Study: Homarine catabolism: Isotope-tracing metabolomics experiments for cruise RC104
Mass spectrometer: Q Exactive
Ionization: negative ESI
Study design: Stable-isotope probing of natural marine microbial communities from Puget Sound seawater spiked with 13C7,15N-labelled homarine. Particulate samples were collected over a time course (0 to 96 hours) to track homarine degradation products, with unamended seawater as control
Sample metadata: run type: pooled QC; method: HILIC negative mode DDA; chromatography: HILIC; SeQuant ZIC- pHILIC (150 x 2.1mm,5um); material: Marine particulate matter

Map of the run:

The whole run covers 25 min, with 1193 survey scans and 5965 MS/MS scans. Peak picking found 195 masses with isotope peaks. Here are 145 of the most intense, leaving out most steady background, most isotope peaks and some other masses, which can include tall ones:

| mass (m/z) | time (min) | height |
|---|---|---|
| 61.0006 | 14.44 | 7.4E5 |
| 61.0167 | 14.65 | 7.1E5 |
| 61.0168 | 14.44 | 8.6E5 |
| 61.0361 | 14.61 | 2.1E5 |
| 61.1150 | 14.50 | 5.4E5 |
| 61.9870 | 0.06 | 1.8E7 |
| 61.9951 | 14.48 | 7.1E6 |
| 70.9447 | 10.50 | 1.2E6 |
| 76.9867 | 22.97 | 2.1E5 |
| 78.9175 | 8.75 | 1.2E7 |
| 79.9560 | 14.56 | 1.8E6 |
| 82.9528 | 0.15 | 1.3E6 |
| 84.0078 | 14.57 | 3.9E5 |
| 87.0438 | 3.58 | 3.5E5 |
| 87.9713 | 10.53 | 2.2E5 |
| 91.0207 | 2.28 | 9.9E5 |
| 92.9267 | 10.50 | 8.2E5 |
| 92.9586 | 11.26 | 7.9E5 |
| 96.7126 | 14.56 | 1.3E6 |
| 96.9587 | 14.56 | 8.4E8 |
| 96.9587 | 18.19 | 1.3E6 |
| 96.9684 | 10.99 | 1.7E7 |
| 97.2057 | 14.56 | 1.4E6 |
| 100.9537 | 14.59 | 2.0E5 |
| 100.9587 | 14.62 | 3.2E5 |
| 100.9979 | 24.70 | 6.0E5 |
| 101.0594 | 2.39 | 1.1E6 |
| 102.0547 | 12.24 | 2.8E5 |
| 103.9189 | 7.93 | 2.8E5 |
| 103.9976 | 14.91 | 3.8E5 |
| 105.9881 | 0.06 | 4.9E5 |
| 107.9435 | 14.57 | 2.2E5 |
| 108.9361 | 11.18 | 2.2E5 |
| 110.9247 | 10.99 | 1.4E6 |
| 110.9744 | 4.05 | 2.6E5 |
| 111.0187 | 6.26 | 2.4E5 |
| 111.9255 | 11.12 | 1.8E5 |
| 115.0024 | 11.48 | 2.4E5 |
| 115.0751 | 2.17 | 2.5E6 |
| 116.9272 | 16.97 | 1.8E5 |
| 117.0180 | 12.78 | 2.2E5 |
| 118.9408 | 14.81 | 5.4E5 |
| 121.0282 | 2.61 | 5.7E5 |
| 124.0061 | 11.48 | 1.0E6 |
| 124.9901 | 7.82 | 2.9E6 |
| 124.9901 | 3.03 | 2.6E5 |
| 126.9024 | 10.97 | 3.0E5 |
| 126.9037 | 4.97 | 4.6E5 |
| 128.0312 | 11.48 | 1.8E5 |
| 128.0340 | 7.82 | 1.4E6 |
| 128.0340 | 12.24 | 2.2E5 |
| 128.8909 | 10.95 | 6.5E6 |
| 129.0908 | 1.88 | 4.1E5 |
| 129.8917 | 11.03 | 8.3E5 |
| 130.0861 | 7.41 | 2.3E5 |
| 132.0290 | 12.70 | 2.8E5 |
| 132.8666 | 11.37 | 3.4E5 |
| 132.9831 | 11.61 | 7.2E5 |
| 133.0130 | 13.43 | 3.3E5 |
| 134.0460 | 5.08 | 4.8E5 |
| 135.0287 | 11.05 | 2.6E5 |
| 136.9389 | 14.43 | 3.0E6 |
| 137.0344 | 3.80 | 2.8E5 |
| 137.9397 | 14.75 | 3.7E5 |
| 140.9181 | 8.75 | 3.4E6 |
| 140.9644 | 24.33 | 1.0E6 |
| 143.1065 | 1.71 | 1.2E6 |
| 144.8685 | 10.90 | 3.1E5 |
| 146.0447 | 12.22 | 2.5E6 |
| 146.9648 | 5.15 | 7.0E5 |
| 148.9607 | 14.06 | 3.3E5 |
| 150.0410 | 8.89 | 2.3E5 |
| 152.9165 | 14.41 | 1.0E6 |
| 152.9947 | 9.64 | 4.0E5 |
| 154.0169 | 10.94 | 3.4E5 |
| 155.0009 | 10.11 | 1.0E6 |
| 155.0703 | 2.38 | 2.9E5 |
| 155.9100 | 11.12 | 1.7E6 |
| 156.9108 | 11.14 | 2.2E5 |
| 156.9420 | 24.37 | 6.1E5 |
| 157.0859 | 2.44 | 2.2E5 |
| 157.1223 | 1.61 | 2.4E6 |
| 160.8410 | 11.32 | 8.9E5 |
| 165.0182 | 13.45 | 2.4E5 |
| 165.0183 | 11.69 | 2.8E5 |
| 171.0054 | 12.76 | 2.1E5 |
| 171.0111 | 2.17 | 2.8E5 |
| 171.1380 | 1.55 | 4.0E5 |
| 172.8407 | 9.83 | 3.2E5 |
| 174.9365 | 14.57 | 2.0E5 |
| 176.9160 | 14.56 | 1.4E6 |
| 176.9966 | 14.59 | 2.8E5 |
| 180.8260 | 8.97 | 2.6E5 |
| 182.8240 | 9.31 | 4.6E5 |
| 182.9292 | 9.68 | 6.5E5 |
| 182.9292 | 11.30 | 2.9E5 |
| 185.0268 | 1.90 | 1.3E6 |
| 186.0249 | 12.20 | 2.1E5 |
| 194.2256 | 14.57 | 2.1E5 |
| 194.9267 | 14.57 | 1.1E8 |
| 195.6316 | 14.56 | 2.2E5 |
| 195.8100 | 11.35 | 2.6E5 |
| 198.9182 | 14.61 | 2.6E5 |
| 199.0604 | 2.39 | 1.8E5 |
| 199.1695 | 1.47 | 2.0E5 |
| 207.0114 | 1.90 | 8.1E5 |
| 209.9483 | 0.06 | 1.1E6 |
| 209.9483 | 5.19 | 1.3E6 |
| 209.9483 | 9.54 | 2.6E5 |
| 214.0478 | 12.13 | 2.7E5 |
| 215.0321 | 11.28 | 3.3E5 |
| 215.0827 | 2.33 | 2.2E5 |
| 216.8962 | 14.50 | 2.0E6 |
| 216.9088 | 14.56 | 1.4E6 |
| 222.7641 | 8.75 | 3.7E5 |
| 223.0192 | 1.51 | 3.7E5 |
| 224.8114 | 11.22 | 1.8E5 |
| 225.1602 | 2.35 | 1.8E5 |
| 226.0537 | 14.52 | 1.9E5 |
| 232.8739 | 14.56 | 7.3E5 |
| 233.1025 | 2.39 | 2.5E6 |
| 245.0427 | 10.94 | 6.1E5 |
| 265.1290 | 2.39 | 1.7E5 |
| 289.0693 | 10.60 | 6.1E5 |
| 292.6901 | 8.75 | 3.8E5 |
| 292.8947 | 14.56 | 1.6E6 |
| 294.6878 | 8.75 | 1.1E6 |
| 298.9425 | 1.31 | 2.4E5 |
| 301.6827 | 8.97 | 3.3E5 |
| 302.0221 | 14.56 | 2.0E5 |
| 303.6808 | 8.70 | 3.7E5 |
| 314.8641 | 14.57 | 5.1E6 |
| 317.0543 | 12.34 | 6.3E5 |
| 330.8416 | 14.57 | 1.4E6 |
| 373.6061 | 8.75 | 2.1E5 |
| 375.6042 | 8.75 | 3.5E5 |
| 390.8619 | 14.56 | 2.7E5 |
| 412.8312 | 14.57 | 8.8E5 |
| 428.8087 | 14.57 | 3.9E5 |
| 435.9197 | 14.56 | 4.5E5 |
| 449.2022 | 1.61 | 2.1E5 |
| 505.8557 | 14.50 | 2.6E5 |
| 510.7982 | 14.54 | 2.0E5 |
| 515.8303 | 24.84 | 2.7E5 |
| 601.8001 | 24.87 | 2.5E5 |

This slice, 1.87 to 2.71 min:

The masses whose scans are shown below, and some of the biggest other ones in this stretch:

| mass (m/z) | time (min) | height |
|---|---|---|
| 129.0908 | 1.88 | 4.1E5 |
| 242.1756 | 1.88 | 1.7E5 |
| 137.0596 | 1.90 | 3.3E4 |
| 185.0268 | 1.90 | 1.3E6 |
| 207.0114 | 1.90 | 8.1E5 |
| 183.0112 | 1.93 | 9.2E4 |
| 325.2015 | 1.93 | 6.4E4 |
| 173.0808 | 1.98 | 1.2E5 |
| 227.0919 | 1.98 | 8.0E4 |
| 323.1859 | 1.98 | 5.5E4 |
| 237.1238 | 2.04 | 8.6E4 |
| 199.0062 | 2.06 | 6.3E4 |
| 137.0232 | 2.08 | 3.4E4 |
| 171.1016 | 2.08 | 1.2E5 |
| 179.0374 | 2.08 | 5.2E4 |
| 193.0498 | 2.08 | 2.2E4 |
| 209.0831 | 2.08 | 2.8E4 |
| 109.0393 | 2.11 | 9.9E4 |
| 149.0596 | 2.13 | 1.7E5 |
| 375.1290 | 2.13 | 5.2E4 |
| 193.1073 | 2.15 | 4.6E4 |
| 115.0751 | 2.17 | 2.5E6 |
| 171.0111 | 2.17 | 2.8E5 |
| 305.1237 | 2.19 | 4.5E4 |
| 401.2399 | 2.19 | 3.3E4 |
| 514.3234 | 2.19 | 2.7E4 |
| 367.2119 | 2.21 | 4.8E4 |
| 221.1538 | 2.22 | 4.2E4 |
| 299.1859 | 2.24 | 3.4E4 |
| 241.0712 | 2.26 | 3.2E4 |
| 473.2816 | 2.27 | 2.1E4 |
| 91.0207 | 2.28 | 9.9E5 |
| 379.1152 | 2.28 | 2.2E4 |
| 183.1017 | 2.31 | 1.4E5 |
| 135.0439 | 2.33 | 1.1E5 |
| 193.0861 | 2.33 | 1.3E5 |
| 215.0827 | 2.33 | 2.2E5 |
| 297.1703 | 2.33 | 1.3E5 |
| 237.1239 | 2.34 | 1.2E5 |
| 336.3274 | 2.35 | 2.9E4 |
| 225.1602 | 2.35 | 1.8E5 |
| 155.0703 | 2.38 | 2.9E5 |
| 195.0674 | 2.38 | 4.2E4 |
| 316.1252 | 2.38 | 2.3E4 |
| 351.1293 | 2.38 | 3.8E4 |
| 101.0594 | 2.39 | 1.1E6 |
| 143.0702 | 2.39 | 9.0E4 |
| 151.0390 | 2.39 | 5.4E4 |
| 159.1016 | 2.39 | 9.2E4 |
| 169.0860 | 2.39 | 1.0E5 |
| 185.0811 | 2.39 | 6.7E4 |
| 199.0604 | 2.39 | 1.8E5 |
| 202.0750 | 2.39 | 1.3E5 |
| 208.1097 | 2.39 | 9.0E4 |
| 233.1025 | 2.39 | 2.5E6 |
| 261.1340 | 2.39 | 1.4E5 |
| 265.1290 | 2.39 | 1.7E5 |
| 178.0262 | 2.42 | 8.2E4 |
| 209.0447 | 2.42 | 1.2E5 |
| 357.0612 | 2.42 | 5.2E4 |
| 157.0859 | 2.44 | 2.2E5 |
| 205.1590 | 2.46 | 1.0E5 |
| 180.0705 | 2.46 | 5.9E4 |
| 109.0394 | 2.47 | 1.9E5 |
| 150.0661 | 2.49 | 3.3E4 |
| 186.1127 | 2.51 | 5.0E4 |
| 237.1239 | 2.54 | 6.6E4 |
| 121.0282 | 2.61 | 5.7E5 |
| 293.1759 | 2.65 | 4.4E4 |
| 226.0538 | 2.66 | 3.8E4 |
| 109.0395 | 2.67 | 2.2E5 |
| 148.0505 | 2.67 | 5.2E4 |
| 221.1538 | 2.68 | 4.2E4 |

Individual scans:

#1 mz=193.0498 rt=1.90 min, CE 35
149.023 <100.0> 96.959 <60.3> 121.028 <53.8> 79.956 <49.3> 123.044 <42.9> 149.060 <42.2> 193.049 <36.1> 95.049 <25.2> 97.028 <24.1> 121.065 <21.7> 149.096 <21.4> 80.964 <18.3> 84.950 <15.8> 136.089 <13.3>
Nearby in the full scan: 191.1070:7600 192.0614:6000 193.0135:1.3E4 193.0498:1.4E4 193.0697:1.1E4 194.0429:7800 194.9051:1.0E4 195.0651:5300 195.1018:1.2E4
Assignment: Losses from the precursor: CO2 to 149.060. No confident formula. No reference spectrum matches. The spectrum may be mixed.

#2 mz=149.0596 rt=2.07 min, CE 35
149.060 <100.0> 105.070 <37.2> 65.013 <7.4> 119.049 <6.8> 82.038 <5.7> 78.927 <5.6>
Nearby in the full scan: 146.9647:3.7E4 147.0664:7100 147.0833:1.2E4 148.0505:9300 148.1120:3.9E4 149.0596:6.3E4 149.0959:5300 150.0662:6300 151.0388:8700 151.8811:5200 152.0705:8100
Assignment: Losses from the precursor: CH2O to 119.049, CO2 to 105.070. No confident formula. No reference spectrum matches.

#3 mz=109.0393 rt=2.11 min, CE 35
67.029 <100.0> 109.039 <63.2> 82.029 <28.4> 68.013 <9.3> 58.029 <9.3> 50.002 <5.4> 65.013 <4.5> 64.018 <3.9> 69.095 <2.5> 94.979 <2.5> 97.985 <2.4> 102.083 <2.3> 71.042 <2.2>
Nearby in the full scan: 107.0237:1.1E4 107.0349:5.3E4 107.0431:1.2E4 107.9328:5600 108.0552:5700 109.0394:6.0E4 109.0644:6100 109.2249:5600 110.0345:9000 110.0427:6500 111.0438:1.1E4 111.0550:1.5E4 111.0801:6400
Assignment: Losses from the precursor: HCN to 82.029, C2H2O to 67.029. No confident formula. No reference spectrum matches.

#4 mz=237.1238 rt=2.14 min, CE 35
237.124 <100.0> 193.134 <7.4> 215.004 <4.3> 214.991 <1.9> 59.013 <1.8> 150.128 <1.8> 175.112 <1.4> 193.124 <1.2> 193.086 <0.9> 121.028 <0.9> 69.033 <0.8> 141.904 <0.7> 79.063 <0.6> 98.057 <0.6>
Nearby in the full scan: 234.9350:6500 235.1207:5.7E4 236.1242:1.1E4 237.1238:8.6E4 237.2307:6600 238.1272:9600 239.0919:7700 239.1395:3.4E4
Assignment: Ion formula C12H17N2O3-; adduct and structure open. This scan alone may not settle the call.

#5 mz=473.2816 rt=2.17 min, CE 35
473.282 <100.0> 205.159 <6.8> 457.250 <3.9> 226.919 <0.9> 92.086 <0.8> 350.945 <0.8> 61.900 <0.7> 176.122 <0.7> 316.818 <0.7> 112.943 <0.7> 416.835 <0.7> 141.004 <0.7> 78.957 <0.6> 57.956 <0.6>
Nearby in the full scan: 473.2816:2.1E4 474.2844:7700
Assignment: Best ion formula, uncertain: C28H42O4P-. This scan alone may not settle the call.

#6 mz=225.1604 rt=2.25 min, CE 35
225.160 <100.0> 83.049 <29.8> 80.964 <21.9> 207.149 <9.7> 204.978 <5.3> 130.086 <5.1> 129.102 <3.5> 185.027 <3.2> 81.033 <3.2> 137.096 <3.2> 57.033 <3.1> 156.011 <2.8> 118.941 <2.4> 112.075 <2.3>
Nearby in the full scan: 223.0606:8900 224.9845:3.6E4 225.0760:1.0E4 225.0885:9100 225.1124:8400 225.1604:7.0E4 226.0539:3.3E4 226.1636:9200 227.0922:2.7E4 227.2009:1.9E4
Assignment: Ion formula C12H21N2O2-; adduct and structure open. This scan alone may not settle the call.

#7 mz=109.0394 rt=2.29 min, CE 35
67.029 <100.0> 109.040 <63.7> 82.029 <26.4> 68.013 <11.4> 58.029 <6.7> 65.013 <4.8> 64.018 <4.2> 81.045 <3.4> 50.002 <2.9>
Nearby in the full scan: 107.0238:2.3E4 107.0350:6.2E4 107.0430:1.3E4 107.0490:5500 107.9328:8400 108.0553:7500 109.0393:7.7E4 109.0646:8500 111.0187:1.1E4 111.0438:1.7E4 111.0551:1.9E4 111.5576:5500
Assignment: Losses from the precursor: HCN to 82.029, C2H2O to 67.029. No confident formula. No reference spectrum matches.

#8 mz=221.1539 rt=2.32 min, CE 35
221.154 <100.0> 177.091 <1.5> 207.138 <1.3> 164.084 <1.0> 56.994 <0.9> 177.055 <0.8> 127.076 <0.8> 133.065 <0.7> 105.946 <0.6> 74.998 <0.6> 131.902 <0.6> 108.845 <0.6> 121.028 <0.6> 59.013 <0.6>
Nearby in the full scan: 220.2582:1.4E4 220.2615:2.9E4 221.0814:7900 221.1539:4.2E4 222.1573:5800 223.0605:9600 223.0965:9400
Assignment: Best ion formula, uncertain: C14H21O2-. This scan alone may not settle the call.

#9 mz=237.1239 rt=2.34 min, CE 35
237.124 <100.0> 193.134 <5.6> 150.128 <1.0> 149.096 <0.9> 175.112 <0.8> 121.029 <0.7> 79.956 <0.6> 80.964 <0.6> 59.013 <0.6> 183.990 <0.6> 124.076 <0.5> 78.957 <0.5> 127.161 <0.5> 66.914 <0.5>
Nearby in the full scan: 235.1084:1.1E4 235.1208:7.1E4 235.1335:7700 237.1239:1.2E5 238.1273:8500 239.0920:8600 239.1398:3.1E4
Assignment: Ion formula C12H17N2O3-; adduct and structure open. This scan alone may not settle the call.

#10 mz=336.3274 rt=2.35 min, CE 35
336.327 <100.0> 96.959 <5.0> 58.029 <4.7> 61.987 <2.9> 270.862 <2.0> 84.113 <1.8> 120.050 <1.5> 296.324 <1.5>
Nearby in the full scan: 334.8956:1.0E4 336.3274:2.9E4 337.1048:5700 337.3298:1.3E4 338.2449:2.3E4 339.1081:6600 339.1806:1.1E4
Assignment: Best ion formula, uncertain: C22H42NO-. This scan alone may not settle the call.

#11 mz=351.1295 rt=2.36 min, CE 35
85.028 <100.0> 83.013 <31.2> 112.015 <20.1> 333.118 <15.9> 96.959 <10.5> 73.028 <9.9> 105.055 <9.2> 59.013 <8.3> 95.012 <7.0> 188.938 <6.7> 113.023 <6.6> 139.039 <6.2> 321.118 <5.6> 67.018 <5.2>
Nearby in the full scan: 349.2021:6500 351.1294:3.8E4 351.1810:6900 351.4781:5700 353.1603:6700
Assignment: Best ion formula, uncertain: C14H23O10-.

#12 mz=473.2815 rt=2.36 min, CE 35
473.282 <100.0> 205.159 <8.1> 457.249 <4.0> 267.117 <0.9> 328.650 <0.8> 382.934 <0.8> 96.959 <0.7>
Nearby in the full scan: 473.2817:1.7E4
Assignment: Best ion formula, uncertain: C28H42O4P-. This scan alone may not settle the call.

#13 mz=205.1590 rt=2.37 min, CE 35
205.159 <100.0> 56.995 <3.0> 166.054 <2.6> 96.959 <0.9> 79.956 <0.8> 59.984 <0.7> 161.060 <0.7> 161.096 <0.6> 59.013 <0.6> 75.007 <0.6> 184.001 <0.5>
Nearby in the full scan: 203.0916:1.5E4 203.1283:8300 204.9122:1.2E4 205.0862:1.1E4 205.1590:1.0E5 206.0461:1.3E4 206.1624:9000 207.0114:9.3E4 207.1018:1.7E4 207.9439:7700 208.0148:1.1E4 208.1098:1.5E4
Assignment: Best ion formula, uncertain: C14H21O-. Possibly formed in the source.

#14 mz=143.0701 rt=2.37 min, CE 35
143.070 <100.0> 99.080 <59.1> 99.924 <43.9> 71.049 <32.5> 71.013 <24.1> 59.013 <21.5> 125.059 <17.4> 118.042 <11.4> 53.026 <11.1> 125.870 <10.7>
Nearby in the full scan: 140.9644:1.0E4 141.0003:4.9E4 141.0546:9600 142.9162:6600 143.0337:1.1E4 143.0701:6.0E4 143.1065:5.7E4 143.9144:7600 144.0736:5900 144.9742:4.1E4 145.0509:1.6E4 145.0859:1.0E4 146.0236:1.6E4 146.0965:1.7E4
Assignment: Losses from the precursor: CO2 to 99.080. No confident formula. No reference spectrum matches. The spectrum may be mixed.

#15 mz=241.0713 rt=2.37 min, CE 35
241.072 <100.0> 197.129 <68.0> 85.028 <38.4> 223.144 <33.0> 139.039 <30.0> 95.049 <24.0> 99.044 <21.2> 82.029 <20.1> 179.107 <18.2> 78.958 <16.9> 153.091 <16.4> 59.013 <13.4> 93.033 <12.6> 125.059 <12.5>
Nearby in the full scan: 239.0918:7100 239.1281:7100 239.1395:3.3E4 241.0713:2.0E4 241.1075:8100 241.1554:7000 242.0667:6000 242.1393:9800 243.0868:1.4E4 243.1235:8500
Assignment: Best ion formula, uncertain: C11H13O6-.

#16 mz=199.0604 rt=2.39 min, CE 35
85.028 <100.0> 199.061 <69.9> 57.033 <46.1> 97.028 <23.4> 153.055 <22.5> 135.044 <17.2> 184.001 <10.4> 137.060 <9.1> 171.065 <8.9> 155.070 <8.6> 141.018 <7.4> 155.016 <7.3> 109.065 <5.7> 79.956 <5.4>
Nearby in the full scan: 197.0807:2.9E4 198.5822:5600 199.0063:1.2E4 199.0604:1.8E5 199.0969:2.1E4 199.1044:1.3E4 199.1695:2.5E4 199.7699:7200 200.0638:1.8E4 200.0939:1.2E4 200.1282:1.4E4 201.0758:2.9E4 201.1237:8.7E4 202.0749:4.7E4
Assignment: Losses from the precursor: CH2O2 to 153.055, CH2O2 + H2O to 135.044. No confident formula. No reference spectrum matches.

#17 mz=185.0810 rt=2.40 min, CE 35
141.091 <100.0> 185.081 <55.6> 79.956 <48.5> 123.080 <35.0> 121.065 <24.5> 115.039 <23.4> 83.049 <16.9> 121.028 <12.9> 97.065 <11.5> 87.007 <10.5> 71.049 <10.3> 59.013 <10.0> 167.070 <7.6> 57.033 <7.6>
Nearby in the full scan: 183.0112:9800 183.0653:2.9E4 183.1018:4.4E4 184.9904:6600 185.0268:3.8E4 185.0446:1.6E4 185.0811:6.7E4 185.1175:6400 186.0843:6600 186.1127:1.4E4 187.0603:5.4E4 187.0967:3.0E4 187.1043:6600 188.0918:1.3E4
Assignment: Best ion formula, uncertain: C9H13O4-. The call may need more than this one scan. The spectrum may be mixed.

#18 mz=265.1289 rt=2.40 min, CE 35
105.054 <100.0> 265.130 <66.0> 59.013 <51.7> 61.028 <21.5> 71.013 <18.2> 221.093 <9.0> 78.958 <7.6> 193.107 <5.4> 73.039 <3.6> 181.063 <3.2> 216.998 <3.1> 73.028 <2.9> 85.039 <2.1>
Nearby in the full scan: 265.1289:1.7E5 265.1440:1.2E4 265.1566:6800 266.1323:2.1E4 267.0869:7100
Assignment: Ion C11H21O7-, likely [M-H]- of C11H22O7; structure open.

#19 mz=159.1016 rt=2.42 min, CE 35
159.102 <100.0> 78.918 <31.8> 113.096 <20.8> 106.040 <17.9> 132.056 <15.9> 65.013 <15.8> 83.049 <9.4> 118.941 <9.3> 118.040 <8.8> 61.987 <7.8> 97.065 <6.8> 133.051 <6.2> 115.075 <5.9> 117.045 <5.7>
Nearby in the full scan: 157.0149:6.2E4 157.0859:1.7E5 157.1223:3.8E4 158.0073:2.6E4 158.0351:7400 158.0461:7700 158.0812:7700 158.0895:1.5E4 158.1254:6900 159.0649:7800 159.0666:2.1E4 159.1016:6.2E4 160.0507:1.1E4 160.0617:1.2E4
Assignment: Losses from the precursor: CH2O2 to 113.096. No confident formula. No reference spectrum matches.

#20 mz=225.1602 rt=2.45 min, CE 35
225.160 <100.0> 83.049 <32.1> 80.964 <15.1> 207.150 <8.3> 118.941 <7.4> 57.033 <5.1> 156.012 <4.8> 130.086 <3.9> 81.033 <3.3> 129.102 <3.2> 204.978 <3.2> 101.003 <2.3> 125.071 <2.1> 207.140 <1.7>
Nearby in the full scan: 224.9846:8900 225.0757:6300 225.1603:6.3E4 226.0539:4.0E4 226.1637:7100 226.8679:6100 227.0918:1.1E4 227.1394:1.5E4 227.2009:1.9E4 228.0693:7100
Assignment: Ion formula C12H21N2O2-; adduct and structure open. This scan alone may not settle the call.

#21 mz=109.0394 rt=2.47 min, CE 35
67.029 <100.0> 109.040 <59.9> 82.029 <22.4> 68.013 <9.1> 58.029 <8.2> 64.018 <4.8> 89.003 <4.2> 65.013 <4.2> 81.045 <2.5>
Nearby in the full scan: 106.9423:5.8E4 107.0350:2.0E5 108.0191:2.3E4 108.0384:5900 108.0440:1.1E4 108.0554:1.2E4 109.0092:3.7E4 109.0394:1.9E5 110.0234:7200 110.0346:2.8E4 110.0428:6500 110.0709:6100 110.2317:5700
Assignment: Losses from the precursor: HCN to 82.029, C2H2O to 67.029. No confident formula. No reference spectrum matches.

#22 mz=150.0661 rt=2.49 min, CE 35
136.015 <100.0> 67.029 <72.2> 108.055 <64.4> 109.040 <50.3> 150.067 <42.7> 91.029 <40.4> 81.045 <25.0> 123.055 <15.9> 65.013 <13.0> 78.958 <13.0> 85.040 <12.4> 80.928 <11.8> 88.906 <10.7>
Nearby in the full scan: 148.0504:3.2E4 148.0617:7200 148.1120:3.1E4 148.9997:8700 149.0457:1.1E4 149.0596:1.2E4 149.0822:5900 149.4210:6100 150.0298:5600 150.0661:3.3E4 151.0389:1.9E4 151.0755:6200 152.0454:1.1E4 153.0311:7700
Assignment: Losses from the precursor: HCN to 123.055, C2H2O to 108.055. No confident formula. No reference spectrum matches.

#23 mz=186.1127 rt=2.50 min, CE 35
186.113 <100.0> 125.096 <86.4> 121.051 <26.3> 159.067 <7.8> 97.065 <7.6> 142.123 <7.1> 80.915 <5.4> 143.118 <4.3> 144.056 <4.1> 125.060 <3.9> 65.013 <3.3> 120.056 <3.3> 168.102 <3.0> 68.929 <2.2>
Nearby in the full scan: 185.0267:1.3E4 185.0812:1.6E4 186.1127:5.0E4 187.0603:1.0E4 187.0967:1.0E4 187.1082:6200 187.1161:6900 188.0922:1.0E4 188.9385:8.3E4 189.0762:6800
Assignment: Ion C9H16NO3-, likely [M-H]- of C9H17NO3; structure open.

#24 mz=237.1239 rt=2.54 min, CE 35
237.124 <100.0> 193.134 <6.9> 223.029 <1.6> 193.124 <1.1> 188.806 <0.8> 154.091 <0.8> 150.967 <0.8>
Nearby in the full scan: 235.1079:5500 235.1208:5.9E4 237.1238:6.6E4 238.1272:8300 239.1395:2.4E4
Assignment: Ion formula C12H17N2O3-; adduct and structure open. This scan alone may not settle the call.

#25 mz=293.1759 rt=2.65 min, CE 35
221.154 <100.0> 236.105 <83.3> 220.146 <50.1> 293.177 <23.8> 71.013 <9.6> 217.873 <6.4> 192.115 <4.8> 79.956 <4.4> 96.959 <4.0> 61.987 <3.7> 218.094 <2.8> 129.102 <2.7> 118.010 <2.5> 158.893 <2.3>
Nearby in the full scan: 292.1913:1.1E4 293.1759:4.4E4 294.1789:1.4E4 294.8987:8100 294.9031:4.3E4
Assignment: Ion formula C17H25O4-; adduct and structure open. This scan alone may not settle the call.

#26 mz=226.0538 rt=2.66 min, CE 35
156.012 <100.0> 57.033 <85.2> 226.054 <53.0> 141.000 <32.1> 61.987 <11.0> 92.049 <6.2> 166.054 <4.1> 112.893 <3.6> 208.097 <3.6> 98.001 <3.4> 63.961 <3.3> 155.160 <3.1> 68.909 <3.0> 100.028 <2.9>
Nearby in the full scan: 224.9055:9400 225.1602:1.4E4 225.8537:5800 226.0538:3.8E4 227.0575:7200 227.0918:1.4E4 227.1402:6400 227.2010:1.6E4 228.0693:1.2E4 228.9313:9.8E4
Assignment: Ion formula C10H12NO3S-; adduct and structure open.

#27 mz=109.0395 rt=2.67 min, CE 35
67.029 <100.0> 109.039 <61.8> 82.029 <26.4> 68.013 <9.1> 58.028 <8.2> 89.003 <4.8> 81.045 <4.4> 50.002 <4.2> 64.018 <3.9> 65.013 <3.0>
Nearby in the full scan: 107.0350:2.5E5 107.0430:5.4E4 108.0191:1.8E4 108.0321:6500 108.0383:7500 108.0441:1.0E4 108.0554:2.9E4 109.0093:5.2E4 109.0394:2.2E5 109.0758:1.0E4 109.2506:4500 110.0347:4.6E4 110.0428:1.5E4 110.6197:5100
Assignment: Losses from the precursor: HCN to 82.029, C2H2O to 67.029. No confident formula. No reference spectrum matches.

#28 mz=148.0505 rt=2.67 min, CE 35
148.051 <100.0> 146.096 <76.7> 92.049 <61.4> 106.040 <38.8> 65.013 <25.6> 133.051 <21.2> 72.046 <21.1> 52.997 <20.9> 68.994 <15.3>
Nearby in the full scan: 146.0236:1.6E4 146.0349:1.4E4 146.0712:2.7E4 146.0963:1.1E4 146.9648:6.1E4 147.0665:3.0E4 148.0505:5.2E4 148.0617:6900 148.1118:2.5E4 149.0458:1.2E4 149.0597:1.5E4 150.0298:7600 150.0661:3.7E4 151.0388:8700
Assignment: Losses from the precursor: C2H2O to 106.040. No confident formula. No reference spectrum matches.

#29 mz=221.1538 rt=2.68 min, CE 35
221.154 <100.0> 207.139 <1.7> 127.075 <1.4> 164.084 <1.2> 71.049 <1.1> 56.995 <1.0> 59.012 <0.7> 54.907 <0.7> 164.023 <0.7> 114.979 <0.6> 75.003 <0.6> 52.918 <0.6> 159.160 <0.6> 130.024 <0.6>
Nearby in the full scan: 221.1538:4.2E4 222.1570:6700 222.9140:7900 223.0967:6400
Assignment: Best ion formula, uncertain: C14H21O2-. This scan alone may not settle the call.

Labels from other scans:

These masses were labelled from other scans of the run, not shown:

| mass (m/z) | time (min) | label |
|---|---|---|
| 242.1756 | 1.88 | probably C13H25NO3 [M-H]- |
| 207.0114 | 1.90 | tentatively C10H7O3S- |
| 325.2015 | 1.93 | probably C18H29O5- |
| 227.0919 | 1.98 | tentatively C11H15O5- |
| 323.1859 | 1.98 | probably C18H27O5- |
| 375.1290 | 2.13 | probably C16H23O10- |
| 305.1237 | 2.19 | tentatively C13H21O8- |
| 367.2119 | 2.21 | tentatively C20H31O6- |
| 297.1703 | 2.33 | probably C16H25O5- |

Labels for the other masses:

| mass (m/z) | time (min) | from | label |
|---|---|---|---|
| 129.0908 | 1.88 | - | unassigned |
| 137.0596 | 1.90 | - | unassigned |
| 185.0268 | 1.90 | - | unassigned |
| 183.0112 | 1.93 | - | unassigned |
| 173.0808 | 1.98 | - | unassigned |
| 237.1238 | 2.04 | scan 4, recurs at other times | probably C12H17N2O3- (perhaps background, or a peak's tail) |
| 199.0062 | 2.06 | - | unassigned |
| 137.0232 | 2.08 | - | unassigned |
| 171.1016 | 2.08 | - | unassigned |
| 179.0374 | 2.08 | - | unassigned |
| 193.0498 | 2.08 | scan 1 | unassigned |
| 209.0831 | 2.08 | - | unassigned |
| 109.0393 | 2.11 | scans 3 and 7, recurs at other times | unassigned (perhaps background, or a peak's tail) |
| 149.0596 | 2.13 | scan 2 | unassigned |
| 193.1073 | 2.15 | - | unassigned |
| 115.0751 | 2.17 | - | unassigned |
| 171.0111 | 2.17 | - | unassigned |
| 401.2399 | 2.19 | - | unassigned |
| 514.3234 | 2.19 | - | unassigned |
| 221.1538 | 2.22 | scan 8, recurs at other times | tentatively C14H21O2- (perhaps background, or a peak's tail) |
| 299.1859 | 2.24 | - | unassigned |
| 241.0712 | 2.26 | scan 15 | tentatively C11H13O6- |
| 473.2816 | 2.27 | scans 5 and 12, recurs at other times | tentatively C28H42O4P- (perhaps background, or a peak's tail) |
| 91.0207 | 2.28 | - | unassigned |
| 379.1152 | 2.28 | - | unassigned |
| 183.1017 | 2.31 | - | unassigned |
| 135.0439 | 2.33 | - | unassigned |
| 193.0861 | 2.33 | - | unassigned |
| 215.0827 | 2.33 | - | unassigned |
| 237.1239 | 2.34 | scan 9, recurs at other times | probably C12H17N2O3- (perhaps background, or a peak's tail) |
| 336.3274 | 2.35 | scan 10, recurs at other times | tentatively C22H42NO- (perhaps background, or a peak's tail) |
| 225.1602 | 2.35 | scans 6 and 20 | probably C12H21N2O2- |
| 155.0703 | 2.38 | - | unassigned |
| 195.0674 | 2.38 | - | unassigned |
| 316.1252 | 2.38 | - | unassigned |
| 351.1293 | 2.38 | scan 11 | tentatively C14H23O10- |
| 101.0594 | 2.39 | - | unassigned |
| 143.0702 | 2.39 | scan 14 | unassigned |
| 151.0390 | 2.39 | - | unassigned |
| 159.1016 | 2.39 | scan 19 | unassigned |
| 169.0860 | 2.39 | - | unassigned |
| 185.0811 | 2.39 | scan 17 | tentatively C9H13O4- (the spectrum may be mixed) |
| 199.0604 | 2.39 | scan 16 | unassigned |
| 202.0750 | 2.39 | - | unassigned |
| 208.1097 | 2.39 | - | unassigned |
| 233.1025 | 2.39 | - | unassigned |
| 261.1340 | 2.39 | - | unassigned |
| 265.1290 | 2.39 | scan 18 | probably C11H22O7 [M-H]- |
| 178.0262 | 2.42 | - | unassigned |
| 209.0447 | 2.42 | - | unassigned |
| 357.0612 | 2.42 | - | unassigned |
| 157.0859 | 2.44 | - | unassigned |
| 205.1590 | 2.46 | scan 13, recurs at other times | tentatively C14H21O- (perhaps background, or a peak's tail) |
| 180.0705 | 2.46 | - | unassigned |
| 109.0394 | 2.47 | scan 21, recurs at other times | unassigned (perhaps background, or a peak's tail) |
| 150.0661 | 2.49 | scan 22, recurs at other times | unassigned (perhaps background, or a peak's tail) |
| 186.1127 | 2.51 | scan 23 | probably C9H17NO3 [M-H]- |
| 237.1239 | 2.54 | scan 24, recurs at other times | probably C12H17N2O3- (perhaps background, or a peak's tail) |
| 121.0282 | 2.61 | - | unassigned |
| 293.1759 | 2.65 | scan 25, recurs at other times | probably C17H25O4- (perhaps background, or a peak's tail) |
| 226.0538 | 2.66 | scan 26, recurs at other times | probably C10H12NO3S- (perhaps background, or a peak's tail) |
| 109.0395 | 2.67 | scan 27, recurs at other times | unassigned (perhaps background, or a peak's tail) |
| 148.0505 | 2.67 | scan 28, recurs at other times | unassigned (perhaps background, or a peak's tail) |
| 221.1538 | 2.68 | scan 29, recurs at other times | tentatively C14H21O2- (perhaps background, or a peak's tail) |